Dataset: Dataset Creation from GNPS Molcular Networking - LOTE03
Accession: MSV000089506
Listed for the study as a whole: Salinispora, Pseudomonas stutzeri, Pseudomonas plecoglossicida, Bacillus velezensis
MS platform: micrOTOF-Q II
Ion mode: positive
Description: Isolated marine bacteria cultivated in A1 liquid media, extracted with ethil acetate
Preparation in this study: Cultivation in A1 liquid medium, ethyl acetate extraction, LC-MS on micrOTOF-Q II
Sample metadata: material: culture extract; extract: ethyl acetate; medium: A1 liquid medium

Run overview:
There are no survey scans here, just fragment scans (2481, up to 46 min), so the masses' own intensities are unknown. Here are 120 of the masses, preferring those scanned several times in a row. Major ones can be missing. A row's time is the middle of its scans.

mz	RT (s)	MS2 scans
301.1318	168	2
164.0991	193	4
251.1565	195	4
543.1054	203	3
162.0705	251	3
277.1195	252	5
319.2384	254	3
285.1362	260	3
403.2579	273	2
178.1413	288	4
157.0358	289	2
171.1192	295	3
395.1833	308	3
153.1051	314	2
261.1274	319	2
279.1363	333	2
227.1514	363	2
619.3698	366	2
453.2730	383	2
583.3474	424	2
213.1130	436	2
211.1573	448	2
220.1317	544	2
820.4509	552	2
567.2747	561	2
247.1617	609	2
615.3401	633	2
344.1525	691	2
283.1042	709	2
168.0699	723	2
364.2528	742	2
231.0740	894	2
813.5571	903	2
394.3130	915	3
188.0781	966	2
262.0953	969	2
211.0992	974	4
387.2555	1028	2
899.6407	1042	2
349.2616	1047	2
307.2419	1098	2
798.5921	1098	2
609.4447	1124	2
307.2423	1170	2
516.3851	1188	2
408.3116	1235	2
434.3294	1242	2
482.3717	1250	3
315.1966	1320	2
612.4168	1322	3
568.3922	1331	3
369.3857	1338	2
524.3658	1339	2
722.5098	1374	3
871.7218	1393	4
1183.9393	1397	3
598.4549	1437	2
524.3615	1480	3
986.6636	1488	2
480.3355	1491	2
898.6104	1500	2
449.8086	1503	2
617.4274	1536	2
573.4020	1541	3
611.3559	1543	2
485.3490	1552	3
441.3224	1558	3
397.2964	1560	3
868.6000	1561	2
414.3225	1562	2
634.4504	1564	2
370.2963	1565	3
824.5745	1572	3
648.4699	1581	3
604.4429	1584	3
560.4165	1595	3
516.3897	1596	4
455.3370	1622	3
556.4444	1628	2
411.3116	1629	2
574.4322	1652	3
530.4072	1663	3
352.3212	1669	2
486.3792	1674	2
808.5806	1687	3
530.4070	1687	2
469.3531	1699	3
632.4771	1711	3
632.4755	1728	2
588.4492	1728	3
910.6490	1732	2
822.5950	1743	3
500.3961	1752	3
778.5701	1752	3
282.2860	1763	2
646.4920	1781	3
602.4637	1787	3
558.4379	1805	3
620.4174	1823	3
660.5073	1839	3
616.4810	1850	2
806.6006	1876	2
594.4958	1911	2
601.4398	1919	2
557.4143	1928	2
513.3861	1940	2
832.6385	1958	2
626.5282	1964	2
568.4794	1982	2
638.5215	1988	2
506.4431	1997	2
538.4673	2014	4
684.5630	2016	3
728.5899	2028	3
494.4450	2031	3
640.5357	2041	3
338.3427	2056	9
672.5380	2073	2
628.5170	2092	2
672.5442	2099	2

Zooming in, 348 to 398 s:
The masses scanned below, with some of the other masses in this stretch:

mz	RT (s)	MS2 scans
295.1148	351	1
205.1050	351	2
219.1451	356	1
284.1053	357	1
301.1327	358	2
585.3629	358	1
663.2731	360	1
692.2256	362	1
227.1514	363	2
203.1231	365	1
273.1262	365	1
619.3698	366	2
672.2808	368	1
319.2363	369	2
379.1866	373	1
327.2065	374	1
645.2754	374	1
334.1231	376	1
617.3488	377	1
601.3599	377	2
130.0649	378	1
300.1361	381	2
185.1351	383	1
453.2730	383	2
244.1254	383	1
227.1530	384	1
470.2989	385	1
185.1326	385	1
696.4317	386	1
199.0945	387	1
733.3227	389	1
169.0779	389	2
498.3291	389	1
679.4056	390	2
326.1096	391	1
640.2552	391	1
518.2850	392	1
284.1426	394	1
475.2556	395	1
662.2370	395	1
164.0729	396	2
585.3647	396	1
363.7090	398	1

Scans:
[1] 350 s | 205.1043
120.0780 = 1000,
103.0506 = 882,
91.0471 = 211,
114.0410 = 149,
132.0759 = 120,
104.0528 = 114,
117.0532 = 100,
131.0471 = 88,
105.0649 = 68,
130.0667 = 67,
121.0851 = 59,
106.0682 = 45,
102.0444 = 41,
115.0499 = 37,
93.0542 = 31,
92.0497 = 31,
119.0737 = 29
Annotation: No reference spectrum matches. No formula scored well. Neutral losses: C3H9NO2 to 114.0410. Small ions: 121.0851 C5H13O3+, 117.0532 C5H9O3+.

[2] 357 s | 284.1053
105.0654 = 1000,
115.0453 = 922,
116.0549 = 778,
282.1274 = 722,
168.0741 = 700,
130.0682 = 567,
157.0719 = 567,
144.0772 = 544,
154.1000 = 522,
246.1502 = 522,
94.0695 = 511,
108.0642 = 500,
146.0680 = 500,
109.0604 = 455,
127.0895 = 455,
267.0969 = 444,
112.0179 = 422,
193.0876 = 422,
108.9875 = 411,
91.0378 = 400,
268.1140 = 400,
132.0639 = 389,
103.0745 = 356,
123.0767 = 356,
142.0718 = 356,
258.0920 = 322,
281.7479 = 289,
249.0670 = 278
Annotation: Tentative composition C15H14N3O3+. Another ion of the same compound would help confirm this.

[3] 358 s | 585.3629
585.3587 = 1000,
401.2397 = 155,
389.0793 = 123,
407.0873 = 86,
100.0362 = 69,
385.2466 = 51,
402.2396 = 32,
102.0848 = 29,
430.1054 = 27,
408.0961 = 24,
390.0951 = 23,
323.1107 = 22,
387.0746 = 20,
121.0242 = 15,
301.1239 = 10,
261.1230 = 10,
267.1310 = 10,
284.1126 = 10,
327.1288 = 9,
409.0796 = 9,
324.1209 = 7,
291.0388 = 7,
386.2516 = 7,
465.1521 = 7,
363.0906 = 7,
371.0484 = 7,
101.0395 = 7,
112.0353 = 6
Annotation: Tentatively dehydroxynocardamine, O=C1CCC(O)=NCCCCCN=C(O)CCC(O)=NCCCCCN(O)C(=O)CCC(O)=NCCCCCN1O (C27H48N6O8, [M+H]+).

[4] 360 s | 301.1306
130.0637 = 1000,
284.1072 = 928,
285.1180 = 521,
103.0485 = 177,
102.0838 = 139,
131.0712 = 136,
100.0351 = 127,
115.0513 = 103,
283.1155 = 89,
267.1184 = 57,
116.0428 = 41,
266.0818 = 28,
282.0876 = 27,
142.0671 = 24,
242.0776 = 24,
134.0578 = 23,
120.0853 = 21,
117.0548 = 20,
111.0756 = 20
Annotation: Tentative composition C15H17N4O3+. This scan alone may not settle the call.

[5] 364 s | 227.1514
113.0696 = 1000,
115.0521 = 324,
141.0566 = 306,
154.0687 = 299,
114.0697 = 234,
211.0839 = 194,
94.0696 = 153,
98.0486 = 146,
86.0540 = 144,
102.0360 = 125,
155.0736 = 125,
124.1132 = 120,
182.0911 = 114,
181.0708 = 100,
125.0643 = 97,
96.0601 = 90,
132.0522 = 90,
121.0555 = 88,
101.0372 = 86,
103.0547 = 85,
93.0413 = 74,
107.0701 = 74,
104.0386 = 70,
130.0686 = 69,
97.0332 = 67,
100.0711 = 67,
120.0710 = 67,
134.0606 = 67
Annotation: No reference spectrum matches. No formula scored well. Neutral losses: C2H7N to 182.0911. Small ions: 124.1132 C8H14N+, 107.0701 C4H11O3+.

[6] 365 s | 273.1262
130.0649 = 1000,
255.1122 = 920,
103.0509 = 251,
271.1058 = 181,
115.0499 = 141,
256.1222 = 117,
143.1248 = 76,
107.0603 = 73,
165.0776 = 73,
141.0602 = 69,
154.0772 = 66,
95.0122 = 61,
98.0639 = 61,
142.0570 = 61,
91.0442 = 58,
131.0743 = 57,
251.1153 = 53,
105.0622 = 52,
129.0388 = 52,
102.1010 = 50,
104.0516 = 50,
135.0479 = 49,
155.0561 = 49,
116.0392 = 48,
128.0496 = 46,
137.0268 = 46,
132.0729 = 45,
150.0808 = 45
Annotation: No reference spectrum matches. Ranked ion formulas (unconfirmed): C15H17N2O3+, score 0.51. The first would be C15H16N2O3 as [M+H]+. If C15H17N2O3+: peaks explained: 255.1122 C15H15N2O2+, 130.0649 C9H8N+, 128.0496 C9H6N+, 115.0499 C4H7N2O2+, 107.0603 C6H7N2+, 103.0509 C3H7N2O2+, 95.0122 C5H3O2+.

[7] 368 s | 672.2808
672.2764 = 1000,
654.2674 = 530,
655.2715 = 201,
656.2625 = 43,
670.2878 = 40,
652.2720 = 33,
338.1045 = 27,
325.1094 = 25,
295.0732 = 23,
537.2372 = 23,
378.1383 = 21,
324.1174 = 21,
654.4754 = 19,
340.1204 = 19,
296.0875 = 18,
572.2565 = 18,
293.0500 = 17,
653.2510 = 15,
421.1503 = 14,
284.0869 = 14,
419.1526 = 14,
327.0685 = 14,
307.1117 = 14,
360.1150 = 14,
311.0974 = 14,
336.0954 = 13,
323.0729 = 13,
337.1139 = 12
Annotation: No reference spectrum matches. Ranked ion formulas (unconfirmed): C34H40F2N3O9+, score 0.54; C38H42NO10+, score 0.35; C33H42N3O12+, score 0.11. The first would be C34H39F2N3O9 as [M+H]+. If C34H40F2N3O9+: assigned product ions: 654.2674 C34H38F2N3O8+, 652.2720 C34H39FN3O9+. Neutral losses: H2O to 654.2674.

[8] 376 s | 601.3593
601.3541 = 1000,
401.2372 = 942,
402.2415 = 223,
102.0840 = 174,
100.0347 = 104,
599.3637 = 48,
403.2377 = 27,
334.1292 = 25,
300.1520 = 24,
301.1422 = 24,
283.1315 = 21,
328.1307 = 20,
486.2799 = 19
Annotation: C27H49N6O9+; most likely C27H48N6O9 as [M+H]+. No structure assigned. Estimated probability 0.94.

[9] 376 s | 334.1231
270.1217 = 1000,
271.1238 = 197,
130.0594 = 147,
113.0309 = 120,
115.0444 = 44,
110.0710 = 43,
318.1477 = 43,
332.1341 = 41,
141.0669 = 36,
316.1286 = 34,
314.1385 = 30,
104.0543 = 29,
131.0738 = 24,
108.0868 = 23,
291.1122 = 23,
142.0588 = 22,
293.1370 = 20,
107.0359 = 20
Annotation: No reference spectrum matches. Ranked ion formulas (unconfirmed): C16H20N3O3S+, score 0.76. The first would be C16H19N3O3S as [M+H]+. If C16H20N3O3S+: assigned ions: 270.1217 C15H16N3O2+, 130.0594 C4H8N3O2+, 110.0710 C5H8N3+.

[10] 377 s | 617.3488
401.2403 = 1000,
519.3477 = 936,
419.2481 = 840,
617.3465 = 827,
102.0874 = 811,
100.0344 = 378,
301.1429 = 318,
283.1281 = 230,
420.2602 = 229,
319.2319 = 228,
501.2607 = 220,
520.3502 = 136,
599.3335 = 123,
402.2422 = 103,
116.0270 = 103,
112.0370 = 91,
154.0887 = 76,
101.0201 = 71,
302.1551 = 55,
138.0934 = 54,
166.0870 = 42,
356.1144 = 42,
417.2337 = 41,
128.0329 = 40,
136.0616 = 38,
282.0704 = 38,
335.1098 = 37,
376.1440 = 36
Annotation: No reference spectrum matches. No formula scored well. Neutral losses: H2O to 599.3335. Small ions: 138.0934 C8H12NO+.

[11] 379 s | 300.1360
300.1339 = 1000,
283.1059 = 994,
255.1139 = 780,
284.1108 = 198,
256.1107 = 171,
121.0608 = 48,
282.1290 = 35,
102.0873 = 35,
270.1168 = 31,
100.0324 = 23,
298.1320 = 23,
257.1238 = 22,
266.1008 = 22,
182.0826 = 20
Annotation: C16H18N3O3+; most likely C16H17N3O3 as [M+H]+. No structure assigned. Estimated probability 0.96.
Peaks:
  121.0608 C3H9N2O3+
  255.1139 C15H15N2O2+ (loss of CH3NO)
  256.1107 C14H14N3O2+ (loss of C2H4O)
  283.1059 C16H15N2O3+ (loss of NH3)

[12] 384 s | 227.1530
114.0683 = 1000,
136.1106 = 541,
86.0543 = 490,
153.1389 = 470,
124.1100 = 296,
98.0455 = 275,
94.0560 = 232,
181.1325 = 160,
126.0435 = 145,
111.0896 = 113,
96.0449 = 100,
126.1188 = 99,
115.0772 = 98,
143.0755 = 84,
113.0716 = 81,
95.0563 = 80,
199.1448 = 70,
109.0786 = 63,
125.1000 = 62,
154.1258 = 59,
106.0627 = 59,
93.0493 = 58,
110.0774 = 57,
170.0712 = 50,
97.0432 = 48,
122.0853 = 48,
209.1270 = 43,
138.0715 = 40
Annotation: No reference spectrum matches. No formula scored well. Small ions: 113.0716 C5H9N2O+.

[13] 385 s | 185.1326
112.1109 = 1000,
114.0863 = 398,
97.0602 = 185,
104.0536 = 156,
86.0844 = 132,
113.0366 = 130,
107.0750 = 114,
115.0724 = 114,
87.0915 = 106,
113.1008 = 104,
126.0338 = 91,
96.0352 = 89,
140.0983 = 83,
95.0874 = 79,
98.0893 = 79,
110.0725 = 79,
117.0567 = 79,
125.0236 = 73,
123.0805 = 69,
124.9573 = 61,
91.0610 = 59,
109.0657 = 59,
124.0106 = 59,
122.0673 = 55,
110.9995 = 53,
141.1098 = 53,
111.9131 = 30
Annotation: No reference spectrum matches. No formula scored well. Small ions: 95.0874 C7H11+.

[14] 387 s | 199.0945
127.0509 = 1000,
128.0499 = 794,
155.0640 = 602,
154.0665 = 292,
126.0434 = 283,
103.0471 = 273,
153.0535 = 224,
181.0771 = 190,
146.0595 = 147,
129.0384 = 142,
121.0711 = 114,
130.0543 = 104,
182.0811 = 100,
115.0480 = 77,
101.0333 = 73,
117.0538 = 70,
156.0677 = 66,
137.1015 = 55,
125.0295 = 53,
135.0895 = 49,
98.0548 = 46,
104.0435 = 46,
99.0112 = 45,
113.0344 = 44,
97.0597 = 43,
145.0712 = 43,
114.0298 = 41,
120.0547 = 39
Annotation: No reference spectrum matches. No formula scored well. Neutral losses: C2H6O to 153.0535. Small ions: 117.0538 C5H9O3+.

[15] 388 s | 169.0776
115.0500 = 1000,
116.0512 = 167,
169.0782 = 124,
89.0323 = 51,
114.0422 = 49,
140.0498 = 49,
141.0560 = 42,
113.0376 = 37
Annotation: C11H9N2+; most likely C11H8N2 as [M+H]+. No structure assigned. Some main peaks are unassigned, so the spectrum may be mixed.

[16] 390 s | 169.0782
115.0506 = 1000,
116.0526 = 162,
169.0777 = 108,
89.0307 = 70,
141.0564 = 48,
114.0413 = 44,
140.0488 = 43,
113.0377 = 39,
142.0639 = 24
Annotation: Ion formula C11H9N2+; adduct and structure open. This scan alone may not settle the call. Some main peaks are unassigned, so the spectrum may be mixed.

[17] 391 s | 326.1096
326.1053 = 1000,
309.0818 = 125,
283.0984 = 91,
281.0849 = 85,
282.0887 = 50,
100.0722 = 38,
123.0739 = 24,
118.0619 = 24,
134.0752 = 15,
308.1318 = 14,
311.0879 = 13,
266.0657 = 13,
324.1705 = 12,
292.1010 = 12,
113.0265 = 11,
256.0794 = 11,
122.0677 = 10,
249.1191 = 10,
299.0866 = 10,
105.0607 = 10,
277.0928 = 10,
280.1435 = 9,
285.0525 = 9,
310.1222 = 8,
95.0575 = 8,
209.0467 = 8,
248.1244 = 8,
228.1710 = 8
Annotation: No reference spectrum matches. No formula scored well. Neutral losses: NH3 to 309.0818, CH3NO to 281.0849.

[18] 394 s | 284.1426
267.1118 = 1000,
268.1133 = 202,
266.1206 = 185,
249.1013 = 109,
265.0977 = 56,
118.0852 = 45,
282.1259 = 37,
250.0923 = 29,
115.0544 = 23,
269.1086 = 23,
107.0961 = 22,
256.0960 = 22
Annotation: Likely metal adduct ion. Estimated probability 0.69.

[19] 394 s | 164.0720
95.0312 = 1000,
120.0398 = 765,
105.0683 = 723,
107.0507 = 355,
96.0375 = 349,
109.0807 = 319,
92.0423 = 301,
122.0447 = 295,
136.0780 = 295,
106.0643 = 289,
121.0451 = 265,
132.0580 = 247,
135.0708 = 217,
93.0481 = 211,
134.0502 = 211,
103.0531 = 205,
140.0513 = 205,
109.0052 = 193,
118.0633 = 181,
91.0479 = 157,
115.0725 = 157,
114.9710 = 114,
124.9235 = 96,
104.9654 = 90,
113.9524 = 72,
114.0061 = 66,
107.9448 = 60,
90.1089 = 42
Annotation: Tentative composition C9H10NO2+. Some main peaks are unassigned, so the spectrum may be mixed.

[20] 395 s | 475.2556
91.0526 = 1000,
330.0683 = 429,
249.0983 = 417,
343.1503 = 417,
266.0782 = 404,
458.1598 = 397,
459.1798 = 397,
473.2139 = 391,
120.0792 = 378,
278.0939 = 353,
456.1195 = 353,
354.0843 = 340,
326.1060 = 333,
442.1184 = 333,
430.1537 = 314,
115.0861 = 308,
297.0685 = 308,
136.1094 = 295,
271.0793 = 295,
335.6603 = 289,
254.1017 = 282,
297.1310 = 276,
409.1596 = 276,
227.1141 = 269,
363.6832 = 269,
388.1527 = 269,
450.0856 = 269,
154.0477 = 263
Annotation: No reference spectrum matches. No formula scored well. Small ions: 115.0861 C5H11N2O+.

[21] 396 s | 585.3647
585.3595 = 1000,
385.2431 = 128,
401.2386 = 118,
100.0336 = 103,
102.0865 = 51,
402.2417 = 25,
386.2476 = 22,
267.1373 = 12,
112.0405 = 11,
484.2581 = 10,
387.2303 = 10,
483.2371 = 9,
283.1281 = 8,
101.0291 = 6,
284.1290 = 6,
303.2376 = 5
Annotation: Tentatively dehydroxynocardamine, O=C1CCC(O)=NCCCCCN=C(O)CCC(O)=NCCCCCN(O)C(=O)CCC(O)=NCCCCCN1O (C27H48N6O8, [M+H]+). Estimated probability 0.60.
Peaks:
  112.0405 C5H6NO2+
  284.1290 C17H18NO3+
  303.2376 C14H31N4O3+
  585.3595 precursor
Candidates for C27H48N6O8 [M+H]+, with the chance of each:
  dehydroxynocardamine, O=C1CCC(O)=NCCCCCN=C(O)CCC(O)=NCCCCCN(O)C(=O)CCC(O)=NCCCCCN1O (60%)
  other (40%)

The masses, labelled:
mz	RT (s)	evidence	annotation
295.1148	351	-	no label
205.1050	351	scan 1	no label
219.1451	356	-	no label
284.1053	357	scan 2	tentatively C15H14N3O3+
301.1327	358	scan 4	tentatively C15H17N4O3+
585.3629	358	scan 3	tentatively dehydroxynocardamine, C27H48N6O8 [M+H]+
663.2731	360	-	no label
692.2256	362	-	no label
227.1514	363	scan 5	no label
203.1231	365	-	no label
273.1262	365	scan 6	no label
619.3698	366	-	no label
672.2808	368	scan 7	no label
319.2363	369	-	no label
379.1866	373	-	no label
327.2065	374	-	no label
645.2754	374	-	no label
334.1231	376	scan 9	no label
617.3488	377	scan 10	no label
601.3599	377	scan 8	probably C27H48N6O9 [M+H]+
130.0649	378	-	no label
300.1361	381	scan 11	probably C16H17N3O3 [M+H]+
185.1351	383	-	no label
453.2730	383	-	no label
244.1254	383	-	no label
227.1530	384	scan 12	no label
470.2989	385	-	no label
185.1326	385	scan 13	no label
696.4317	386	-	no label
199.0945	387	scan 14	no label
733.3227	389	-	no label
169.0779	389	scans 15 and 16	probably C11H8N2 [M+H]+ (the spectrum may be mixed)
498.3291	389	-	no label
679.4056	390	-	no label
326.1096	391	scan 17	no label
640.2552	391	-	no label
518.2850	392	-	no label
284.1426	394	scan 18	probably a metal adduct ion
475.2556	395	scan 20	no label
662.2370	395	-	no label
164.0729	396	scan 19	tentatively C9H10NO2+ (the spectrum may be mixed)
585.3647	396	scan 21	tentatively dehydroxynocardamine, C27H48N6O8 [M+H]+
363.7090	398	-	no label